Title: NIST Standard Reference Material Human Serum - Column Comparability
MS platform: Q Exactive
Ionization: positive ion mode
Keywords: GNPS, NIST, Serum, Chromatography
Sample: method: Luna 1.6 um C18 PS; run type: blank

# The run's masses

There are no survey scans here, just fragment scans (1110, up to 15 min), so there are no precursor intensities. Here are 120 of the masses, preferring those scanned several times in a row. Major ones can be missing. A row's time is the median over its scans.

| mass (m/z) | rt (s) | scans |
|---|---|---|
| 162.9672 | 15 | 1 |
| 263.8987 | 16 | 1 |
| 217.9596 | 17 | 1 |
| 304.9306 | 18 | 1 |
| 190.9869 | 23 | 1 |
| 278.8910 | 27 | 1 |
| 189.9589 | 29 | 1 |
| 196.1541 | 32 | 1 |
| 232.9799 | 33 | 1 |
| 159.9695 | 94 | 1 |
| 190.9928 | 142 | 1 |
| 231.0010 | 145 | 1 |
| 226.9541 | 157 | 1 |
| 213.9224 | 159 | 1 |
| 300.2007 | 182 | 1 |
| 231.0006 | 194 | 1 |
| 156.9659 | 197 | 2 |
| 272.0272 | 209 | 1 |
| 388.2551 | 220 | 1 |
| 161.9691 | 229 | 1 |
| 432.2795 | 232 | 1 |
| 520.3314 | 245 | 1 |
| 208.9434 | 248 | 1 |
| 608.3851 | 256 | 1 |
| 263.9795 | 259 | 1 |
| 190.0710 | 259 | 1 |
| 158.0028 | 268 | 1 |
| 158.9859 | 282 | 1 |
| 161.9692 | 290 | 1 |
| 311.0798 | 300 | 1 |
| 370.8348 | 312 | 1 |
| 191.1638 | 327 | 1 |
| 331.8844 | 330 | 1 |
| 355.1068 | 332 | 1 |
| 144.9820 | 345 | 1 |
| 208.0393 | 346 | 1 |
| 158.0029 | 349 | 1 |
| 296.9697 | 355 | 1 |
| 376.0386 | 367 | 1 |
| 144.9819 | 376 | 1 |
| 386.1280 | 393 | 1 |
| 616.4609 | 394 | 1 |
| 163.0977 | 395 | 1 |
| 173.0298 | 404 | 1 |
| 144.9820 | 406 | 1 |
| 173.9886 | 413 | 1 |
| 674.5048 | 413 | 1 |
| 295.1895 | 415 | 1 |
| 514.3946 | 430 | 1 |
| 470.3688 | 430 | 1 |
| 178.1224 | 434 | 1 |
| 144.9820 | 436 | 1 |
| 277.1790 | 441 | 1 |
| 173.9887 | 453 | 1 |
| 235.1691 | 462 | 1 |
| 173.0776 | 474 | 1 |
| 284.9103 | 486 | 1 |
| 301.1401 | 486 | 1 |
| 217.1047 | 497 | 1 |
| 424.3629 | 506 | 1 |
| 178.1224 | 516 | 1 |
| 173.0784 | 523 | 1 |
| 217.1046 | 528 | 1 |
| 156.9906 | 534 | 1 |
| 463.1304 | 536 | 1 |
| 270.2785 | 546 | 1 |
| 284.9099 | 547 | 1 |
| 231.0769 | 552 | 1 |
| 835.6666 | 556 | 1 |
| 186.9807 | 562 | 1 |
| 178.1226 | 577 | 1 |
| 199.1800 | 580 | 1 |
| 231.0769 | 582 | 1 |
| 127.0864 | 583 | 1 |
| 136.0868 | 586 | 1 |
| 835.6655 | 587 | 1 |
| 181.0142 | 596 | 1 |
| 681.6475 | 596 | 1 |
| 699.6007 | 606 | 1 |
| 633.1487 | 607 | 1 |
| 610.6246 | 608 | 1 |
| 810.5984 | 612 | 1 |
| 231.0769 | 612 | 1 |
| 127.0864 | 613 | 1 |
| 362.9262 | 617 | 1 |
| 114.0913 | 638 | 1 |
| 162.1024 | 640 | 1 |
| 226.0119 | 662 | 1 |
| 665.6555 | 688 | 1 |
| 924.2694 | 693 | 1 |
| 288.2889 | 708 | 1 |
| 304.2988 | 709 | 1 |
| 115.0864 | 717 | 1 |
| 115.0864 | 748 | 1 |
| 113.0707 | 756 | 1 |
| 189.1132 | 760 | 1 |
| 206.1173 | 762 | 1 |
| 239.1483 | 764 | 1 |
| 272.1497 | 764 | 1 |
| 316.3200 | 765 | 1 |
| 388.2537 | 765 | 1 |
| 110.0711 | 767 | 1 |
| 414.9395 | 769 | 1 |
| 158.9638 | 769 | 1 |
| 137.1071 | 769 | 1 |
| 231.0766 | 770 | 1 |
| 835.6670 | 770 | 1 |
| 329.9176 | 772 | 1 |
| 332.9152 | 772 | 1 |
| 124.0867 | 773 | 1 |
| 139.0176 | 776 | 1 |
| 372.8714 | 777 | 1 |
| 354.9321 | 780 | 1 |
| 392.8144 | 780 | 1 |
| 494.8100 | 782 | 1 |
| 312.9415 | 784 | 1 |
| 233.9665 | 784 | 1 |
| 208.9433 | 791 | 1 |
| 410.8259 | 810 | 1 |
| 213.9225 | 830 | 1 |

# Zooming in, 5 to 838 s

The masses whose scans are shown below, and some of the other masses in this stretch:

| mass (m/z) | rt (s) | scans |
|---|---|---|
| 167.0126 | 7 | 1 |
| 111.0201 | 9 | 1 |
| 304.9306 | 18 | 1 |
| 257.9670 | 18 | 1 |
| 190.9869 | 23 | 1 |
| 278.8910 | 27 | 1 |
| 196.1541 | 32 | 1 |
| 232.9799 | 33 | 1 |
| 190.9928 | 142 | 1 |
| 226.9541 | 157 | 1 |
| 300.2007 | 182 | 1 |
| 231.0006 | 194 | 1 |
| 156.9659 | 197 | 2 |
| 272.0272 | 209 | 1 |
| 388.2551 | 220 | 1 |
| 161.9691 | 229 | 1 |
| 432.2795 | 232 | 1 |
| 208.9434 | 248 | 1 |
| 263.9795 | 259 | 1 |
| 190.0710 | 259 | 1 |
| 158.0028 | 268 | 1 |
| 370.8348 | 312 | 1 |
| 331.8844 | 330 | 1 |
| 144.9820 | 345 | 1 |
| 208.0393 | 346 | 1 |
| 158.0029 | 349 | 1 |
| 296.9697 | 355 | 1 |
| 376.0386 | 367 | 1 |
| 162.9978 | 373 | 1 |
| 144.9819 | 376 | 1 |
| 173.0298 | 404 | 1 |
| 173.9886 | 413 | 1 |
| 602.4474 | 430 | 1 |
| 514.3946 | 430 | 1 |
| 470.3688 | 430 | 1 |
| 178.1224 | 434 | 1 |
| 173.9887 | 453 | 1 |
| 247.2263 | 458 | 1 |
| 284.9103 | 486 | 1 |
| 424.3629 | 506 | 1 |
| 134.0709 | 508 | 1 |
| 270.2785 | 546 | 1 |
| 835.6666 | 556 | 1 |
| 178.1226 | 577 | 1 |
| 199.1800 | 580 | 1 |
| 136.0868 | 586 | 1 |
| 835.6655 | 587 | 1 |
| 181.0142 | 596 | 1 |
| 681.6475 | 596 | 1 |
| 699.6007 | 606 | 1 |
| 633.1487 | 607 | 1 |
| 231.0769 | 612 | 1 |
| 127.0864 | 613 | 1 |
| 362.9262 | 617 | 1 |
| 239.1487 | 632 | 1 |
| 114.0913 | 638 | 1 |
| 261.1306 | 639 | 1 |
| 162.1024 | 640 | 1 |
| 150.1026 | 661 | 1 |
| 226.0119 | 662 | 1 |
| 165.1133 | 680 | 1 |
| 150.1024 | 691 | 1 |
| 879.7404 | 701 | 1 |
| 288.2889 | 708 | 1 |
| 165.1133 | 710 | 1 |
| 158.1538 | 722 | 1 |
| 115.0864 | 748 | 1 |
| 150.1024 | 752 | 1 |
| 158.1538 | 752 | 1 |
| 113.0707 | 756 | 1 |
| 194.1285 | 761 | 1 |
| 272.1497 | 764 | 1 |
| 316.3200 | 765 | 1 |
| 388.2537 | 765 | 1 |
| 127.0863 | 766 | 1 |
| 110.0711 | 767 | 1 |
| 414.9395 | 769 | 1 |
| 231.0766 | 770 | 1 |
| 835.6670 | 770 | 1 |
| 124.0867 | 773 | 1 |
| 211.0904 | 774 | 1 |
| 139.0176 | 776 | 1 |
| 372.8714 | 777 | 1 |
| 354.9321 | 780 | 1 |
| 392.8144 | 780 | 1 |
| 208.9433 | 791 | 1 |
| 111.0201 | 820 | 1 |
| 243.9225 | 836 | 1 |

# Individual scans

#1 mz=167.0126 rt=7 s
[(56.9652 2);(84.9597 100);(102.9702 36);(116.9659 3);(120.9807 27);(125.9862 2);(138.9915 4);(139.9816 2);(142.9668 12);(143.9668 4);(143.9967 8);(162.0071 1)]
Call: Likely inorganic or metal-containing ion. (p = 0.80)

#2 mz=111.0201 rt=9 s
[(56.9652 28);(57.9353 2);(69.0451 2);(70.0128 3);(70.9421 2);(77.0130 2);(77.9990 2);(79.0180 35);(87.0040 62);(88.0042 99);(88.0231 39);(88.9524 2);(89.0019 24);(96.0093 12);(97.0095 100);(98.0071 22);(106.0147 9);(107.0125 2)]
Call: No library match. Formula: undetermined.

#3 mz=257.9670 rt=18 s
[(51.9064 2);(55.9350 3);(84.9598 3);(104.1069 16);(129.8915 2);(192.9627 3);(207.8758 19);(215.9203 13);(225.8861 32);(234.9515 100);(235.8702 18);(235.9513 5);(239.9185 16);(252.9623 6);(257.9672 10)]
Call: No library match. Formula: undetermined. Losses from the precursor: C3H6 to 215.9203.

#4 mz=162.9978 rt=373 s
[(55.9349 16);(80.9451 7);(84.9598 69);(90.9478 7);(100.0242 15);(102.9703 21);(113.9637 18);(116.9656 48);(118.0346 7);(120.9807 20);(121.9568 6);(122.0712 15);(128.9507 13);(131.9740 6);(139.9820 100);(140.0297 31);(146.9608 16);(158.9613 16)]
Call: Likely inorganic or metal-containing ion. (p = 0.80)

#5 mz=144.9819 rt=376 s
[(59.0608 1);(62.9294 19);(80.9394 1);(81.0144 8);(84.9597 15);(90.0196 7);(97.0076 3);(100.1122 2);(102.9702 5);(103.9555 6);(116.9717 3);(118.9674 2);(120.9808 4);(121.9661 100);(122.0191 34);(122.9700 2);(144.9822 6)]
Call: Likely inorganic or metal-containing ion. (p = 0.80)

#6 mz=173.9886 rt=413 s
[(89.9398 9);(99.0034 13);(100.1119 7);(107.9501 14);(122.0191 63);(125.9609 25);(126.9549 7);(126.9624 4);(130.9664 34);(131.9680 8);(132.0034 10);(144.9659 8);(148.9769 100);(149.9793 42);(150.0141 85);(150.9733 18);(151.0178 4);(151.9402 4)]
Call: Likely inorganic or metal-containing ion. (p = 0.80)

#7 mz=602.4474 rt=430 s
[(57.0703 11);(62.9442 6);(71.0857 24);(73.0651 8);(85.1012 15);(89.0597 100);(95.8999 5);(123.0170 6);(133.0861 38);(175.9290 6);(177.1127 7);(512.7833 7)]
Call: [M+NH4]+ of C29H60O11; best candidate, uncertain: CCCCCCCCCOCCOCCOCCOCCOCCOCCOCCOCCOCCOCCO. (p = 0.58). Class: Organooxygen compounds.
Possible structures for C29H60O11 [M+NH4]+ (probability): CCCCCCCCCOCCOCCOCCOCCOCCOCCOCCOCCOCCOCCO (58%); none of these (42%)
Peak formulas, by exact mass: 57.0703 C4H9+; 71.0857 C5H11+; 73.0651 C4H9O+; 85.1012 C6H13+; 89.0597 C4H9O2+; 133.0861 C6H13O3+; 177.1127 C8H17O4+

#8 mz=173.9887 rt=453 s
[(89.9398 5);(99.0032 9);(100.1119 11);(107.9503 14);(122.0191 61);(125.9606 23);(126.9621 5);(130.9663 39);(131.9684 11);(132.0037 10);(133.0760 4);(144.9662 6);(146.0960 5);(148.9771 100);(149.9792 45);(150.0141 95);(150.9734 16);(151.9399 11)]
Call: Likely inorganic or metal-containing ion. (p = 0.80)

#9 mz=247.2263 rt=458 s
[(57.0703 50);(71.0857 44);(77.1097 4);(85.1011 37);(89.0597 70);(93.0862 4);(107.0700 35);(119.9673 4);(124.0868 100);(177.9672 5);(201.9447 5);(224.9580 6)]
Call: Ion formula C14H31O3+; adduct and structure open. (p = 0.99). Class: Organooxygen compounds.
Peak formulas, by exact mass: 57.0703 C4H9+ (loss of C10H22O3); 71.0857 C5H11+ (loss of C9H20O3); 85.1011 C6H13+ (loss of C8H18O3); 107.0700 C4H11O3+ (loss of C10H20)

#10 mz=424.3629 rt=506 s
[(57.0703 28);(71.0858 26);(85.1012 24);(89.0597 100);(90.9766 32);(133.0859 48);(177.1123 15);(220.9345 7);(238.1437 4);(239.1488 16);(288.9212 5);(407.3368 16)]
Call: [M+NH4]+ of C22H46O6; a weak lead is Laureth-5, CCCCCCCCCCCCOCCOCCOCCOCCOCCO or something close to it. (p = 0.67). Class: Organooxygen compounds.
Peak formulas, by exact mass: 57.0703 C4H9+; 71.0858 C5H11+; 85.1012 C6H13+; 239.1488 C10H23O6+ (loss of C12H27N); 407.3368 C22H47O6+ (loss of NH3)

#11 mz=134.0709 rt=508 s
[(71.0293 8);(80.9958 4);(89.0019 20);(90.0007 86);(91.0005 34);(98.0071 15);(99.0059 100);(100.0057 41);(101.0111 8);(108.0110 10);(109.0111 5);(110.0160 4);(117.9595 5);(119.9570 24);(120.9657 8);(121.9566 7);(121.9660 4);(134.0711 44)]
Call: Ion formula C7H8N3+; adduct and structure open. This scan alone may not settle the call. Some main peaks are unassigned, so the spectrum may be mixed.

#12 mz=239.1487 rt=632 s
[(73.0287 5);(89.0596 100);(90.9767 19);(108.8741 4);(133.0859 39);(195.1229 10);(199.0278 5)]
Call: Likely pentaethylene glycol, OCCOCCOCCOCCOCCO (C10H22O6, [M+H]+). (p = 0.88). Class: Organooxygen compounds.
Possible structures for C10H22O6 [M+H]+ (probability): pentaethylene glycol, OCCOCCOCCOCCOCCO (88%); none of these (12%)
Peak formulas, by exact mass: 73.0287 C3H5O2+; 89.0596 C4H9O2+ (piece *CCOCCO); 133.0859 C6H13O3+ (piece *CCOCCOCCO); 195.1229 C8H19O5+ (loss of C2H4O)

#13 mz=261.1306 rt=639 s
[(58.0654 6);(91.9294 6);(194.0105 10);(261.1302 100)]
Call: Tentative composition C10H22NaO6+. Another ion of the same compound would help confirm this.

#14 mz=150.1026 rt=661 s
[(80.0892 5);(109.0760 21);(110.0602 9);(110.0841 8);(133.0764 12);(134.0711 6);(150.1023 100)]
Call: Ion formula C8H12N3+; adduct and structure open. (p = 1.00).
Peak formulas, by exact mass: 109.0760 C6H9N2+ (loss of C2H3N); 133.0764 C8H9N2+ (loss of NH3); 134.0711 C7H8N3+ (loss of CH4); 150.1023 C8H12N3+ (precursor)

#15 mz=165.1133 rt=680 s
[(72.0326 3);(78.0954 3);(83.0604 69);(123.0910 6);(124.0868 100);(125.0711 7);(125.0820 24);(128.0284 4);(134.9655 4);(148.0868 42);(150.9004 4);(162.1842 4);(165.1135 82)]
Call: Ion formula C8H13N4+; adduct and structure open. (p = 1.00).
Peak formulas, by exact mass: 83.0604 C4H7N2+ (loss of C4H6N2); 123.0910 C7H11N2+ (loss of CH2N2); 124.0868 C6H10N3+ (loss of C2H3N); 125.0820 C5H9N4+ (loss of C3H4); 148.0868 C8H10N3+ (loss of NH3); 165.1135 C8H13N4+ (precursor)

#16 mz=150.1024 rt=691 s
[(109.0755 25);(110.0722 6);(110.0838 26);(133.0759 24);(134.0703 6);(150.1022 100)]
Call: Ion formula C8H12N3+; adduct and structure open. (p = 1.00).
Peak formulas, by exact mass: 109.0755 C6H9N2+ (loss of C2H3N); 110.0722 C5H8N3+ (loss of C3H4); 133.0759 C8H9N2+ (loss of NH3); 134.0703 C7H8N3+ (loss of CH4); 150.1022 C8H12N3+ (precursor)

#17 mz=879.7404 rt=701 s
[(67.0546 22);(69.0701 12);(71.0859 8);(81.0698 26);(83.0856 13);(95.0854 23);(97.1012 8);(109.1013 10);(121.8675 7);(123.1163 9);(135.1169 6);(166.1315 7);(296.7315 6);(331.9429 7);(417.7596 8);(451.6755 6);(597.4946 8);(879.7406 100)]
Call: Likely formula C55H100O6 ([M+Na]+, ion C55H100NaO6+). (p = 0.80). Class: Glycerolipids.
Peak formulas, by exact mass: 67.0546 C5H7+; 69.0701 C5H9+; 71.0859 C5H11+; 81.0698 C6H9+; 83.0856 C6H11+; 95.0854 C7H11+; 97.1012 C7H13+; 109.1013 C8H13+; 123.1163 C9H15+; 135.1169 C10H15+; 879.7406 C55H100NaO6+ (precursor)

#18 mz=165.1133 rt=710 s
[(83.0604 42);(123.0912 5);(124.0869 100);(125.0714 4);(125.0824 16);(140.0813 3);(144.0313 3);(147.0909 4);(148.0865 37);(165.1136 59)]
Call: Ion formula C8H13N4+; adduct and structure open. (p = 1.00).
Peak formulas, by exact mass: 83.0604 C4H7N2+ (loss of C4H6N2); 123.0912 C7H11N2+ (loss of CH2N2); 124.0869 C6H10N3+ (loss of C2H3N); 125.0824 C5H9N4+ (loss of C3H4); 148.0865 C8H10N3+ (loss of NH3); 165.1136 C8H13N4+ (precursor)

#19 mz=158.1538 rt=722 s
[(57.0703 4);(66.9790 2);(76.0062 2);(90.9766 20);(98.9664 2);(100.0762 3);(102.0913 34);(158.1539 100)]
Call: Likely formula C9H19NO ([M+H]+, ion C9H20NO+). (p = 0.98).
Possible structures for C9H19NO [M+H]+ (probability): 3-methyl-N-(2-methylpropyl)butanamide, CC(C)CNC(=O)CC(C)C (4%); N,N-dibutylformamide, CCCCN(C=O)CCCC (4%); N-(2-methylpropyl)pentanamide, CCCCC(=O)NCC(C)C (4%); none of these (88%)
Peak formulas, by exact mass: 57.0703 C4H9+ (loss of C5H11NO); 100.0762 C5H10NO+ (loss of C4H10); 102.0913 C5H12NO+ (loss of C4H8); 158.1539 C9H20NO+ (precursor)

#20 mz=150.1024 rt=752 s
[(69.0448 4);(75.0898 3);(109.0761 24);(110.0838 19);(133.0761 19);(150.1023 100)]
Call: Ion formula C8H12N3+; adduct and structure open. (p = 1.00).
Peak formulas, by exact mass: 69.0448 C3H5N2+ (loss of C5H7N); 109.0761 C6H9N2+ (loss of C2H3N); 133.0761 C8H9N2+ (loss of NH3); 150.1023 C8H12N3+ (precursor)

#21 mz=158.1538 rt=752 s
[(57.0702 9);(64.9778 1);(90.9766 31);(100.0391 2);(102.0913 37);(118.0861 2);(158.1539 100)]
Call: Likely formula C9H19NO ([M+H]+, ion C9H20NO+). (p = 0.99).
Possible structures for C9H19NO [M+H]+ (probability): 3-methyl-N-(2-methylpropyl)butanamide, CC(C)CNC(=O)CC(C)C (4%); N,N-dibutylformamide, CCCCN(C=O)CCCC (4%); N-(2-methylpropyl)pentanamide, CCCCC(=O)NCC(C)C (4%); none of these (88%)
Peak formulas, by exact mass: 57.0702 C4H9+ (loss of C5H11NO); 102.0913 C5H12NO+ (loss of C4H8); 158.1539 C9H20NO+ (precursor)

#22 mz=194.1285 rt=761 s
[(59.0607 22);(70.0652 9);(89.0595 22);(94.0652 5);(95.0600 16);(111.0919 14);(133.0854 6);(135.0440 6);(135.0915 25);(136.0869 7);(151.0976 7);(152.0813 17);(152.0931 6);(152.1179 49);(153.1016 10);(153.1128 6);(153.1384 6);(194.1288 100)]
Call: Likely formula C10H15N3O ([M+H]+, ion C10H16N3O+). This scan alone may not settle the call. (p = 0.77).
Peak formulas, by exact mass: 59.0607 C2H7N2+ (loss of C8H9NO); 70.0652 C4H8N+ (loss of C6H8N2O); 94.0652 C6H8N+ (loss of C4H8N2O); 95.0600 C5H7N2+ (loss of C5H9NO); 111.0919 C6H11N2+ (loss of C4H5NO); 135.0915 C8H11N2+ (loss of C2H5NO); 136.0869 C7H10N3+ (loss of C3H6O); 152.0813 C7H10N3O+ (loss of C3H6); 152.1179 C8H14N3+ (loss of C2H2O); 153.1016 C8H13N2O+ (loss of C2H3N); 194.1288 C10H16N3O+ (precursor)

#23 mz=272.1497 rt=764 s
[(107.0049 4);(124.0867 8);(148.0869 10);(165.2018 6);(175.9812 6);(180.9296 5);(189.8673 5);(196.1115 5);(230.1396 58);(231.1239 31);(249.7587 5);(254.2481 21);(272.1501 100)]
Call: Tentative composition C14H18N5O+. Another ion of the same compound would help confirm this. (p = 0.85).
Peak formulas, by exact mass: 124.0867 C6H10N3+ (loss of C8H8N2O); 148.0869 C8H10N3+ (loss of C6H8N2O); 230.1396 C12H16N5+ (loss of C2H2O); 231.1239 C12H15N4O+ (loss of C2H3N); 272.1501 C14H18N5O+ (precursor)

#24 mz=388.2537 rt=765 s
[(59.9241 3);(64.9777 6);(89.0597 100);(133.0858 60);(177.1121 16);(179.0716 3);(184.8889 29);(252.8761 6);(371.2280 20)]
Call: Likely Octaethylene glycol, OCCOCCOCCOCCOCCOCCOCCOCCO (C16H34O9, [M+NH4]+). This scan alone may not settle the call. (p = 0.85).
Possible structures for C16H34O9 [M+NH4]+ (probability): Octaethylene glycol, OCCOCCOCCOCCOCCOCCOCCOCCO (85%); none of these (15%)
Peak formulas, by exact mass: 89.0597 C4H9O2+ (piece *CCOCCO); 133.0858 C6H13O3+ (piece *CCOCCOCCO); 177.1121 C8H17O4+ (piece *CCOCCOCCOCCO); 371.2280 C16H35O9+ (loss of NH3)

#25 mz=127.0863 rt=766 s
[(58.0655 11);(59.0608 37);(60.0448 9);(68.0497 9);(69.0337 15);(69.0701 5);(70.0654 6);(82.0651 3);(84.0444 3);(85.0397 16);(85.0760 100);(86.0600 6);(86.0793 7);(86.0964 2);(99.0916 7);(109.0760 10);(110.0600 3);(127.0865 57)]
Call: Likely formula C6H10N2O ([M+H]+, ion C6H11N2O+). (p = 0.90).
Possible structures for C6H10N2O [M+H]+ (probability): 2,4-dimethyl-4,5-dihydro-1H-pyrimidin-6-one, CC1=NC(C)CC(=O)N1 (26%); 2-methyl-1,4,5,6-tetrahydro-1,3-diazepin-7-one, CC1=NCCCC(=O)N1 (6%); none of these (68%)
Peak formulas, by exact mass: 58.0655 C3H8N+ (loss of C3H3NO); 59.0608 C2H7N2+ (loss of C4H4O); 60.0448 C2H6NO+ (loss of C4H5N); 68.0497 C4H6N+ (loss of C2H5NO); 69.0337 C4H5O+ (loss of C2H6N2); 69.0701 C5H9+ (loss of CH2N2O); 70.0654 C4H8N+ (loss of C2H3NO); 85.0397 C3H5N2O+ (loss of C3H6); 85.0760 C4H9N2+ (loss of C2H2O); 86.0600 C4H8NO+ (loss of C2H3N); 99.0916 C5H11N2+ (loss of CO); 109.0760 C6H9N2+ (loss of H2O); 127.0865 C6H11N2O+ (precursor)

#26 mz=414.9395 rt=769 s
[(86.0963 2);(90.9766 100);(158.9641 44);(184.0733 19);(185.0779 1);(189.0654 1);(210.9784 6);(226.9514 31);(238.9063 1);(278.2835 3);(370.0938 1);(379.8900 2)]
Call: Likely inorganic or metal-containing ion. (p = 0.80)

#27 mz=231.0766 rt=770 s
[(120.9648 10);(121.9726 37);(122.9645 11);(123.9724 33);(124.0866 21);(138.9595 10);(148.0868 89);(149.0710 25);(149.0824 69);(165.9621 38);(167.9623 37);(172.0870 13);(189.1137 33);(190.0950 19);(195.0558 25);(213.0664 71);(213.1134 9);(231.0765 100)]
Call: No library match. Formula candidates: C10H16O4P+ 0.67. The first would be C10H15O4P as [M+H]+. Losses from the precursor: H2O to 213.0664, 2 H2O to 195.0558.

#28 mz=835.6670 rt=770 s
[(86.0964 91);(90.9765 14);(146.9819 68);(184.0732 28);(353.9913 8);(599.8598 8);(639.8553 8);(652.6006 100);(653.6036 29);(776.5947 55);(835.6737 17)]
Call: [M+Na]+ of SM 42:2;O2, C47H93N2O6P. (p = 0.93).
Peak formulas, by exact mass: 86.0964 C5H12N+; 146.9819 C2H5NaO4P+; 776.5947 C44H84NNaO6P+ (loss of C3H9N); 835.6737 C47H93N2NaO6P+ (precursor)

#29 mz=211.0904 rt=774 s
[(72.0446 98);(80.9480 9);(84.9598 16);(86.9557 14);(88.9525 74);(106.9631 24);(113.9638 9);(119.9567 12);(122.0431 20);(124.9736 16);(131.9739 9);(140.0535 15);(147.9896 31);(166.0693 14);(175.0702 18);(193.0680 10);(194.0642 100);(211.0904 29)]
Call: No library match. Formula: undetermined. Losses from the precursor: NH3 to 194.0642, 2 H2O to 175.0702, CH3NO to 166.0693.

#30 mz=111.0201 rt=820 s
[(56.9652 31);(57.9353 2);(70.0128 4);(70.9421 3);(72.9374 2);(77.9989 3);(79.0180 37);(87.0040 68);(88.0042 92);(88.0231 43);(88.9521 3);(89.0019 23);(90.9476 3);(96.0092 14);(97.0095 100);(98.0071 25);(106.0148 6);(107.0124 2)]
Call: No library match. Formula: undetermined.

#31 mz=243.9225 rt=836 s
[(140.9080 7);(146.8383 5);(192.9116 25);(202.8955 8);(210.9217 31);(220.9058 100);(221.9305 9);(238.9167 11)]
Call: Likely inorganic or metal-containing ion. (p = 0.80)

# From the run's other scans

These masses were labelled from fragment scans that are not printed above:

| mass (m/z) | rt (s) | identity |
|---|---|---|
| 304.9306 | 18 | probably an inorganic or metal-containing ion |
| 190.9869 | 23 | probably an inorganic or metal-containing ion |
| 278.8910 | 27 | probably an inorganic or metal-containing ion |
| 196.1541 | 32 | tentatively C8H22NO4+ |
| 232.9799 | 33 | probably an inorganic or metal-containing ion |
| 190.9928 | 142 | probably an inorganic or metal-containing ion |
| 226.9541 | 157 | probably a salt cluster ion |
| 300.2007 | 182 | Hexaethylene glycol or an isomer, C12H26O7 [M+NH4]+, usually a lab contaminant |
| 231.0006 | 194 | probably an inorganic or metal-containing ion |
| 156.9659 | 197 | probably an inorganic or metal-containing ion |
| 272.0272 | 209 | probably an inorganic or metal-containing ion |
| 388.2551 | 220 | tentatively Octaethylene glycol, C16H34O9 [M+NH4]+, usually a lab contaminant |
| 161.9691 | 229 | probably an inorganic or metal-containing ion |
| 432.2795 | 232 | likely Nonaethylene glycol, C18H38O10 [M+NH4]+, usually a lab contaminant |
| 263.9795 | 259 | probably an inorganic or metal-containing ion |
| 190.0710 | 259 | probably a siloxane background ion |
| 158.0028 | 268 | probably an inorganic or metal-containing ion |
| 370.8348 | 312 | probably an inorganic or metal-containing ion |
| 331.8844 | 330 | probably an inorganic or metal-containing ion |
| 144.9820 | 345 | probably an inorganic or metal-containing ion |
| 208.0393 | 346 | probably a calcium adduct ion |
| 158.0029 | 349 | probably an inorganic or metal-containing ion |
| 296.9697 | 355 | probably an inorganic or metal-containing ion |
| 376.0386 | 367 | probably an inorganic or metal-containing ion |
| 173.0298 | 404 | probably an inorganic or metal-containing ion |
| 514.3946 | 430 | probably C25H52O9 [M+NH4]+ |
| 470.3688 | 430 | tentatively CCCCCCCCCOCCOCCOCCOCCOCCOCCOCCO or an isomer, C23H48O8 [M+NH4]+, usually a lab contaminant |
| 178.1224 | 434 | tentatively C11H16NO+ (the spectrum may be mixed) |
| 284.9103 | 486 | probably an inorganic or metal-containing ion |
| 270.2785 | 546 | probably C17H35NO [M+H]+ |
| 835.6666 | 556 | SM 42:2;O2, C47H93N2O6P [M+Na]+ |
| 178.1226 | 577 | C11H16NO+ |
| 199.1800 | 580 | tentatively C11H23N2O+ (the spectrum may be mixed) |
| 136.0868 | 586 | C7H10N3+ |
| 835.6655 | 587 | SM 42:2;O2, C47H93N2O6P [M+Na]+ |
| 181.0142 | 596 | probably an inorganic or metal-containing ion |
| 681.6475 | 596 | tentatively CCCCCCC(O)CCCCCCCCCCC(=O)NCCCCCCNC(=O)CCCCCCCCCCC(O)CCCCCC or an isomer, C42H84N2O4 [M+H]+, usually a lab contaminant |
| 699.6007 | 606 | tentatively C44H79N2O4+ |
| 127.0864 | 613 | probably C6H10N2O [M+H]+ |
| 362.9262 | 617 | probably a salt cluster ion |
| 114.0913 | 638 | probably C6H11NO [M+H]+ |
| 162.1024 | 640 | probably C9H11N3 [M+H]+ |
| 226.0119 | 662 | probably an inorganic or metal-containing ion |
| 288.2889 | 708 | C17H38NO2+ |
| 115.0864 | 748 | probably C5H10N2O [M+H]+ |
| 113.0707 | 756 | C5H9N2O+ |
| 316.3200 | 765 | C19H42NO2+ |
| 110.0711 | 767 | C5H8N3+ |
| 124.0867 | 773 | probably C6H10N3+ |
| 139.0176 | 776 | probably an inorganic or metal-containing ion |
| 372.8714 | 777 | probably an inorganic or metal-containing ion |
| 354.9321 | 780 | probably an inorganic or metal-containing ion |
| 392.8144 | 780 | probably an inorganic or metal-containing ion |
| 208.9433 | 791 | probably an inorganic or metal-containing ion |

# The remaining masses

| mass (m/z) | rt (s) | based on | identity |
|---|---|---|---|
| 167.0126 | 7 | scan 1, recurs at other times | probably an inorganic or metal-containing ion (perhaps background, or a peak's tail) |
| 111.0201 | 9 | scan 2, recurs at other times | no label (perhaps background, or a peak's tail) |
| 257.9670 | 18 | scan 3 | no label |
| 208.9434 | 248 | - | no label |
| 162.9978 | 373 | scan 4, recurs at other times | probably an inorganic or metal-containing ion (perhaps background, or a peak's tail) |
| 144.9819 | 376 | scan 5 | probably an inorganic or metal-containing ion |
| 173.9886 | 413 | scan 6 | probably an inorganic or metal-containing ion |
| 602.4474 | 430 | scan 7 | tentatively CCCCCCCCCOCCOCCOCCOCCOCCOCCOCCOCCOCCOCCO, C29H60O11 [M+NH4]+, usually a lab contaminant |
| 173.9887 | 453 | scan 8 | probably an inorganic or metal-containing ion |
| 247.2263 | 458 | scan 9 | C14H31O3+ |
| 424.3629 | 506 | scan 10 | tentatively Laureth-5 or an isomer, C22H46O6 [M+NH4]+, usually a lab contaminant |
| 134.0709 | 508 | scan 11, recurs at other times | probably C7H8N3+ (the spectrum may be mixed) (perhaps background, or a peak's tail) |
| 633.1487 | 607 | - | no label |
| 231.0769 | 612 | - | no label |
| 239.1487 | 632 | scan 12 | likely pentaethylene glycol, C10H22O6 [M+H]+, usually a lab contaminant |
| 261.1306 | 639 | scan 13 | tentatively C10H22NaO6+ |
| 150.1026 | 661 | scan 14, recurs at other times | C8H12N3+ (perhaps background, or a peak's tail) |
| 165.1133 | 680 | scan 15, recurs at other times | C8H13N4+ (perhaps background, or a peak's tail) |
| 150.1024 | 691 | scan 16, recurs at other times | C8H12N3+ (perhaps background, or a peak's tail) |
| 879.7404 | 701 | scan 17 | probably C55H100O6 [M+Na]+ |
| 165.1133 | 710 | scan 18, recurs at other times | C8H13N4+ (perhaps background, or a peak's tail) |
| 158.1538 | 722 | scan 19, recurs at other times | probably C9H19NO [M+H]+ (perhaps background, or a peak's tail) |
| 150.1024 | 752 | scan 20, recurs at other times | C8H12N3+ (perhaps background, or a peak's tail) |
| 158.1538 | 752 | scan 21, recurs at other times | probably C9H19NO [M+H]+ (perhaps background, or a peak's tail) |
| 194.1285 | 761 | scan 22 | probably C10H15N3O [M+H]+ |
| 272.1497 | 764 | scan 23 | tentatively C14H18N5O+ |
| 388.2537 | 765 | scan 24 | likely Octaethylene glycol, C16H34O9 [M+NH4]+, usually a lab contaminant |
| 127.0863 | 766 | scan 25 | probably C6H10N2O [M+H]+ |
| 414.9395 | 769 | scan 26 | probably an inorganic or metal-containing ion |
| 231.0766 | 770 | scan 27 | no label |
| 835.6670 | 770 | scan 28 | SM 42:2;O2, C47H93N2O6P [M+Na]+ |
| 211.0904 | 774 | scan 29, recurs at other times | no label (perhaps background, or a peak's tail) |
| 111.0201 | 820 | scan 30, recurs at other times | no label (perhaps background, or a peak's tail) |
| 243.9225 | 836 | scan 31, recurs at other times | probably an inorganic or metal-containing ion (perhaps background, or a peak's tail) |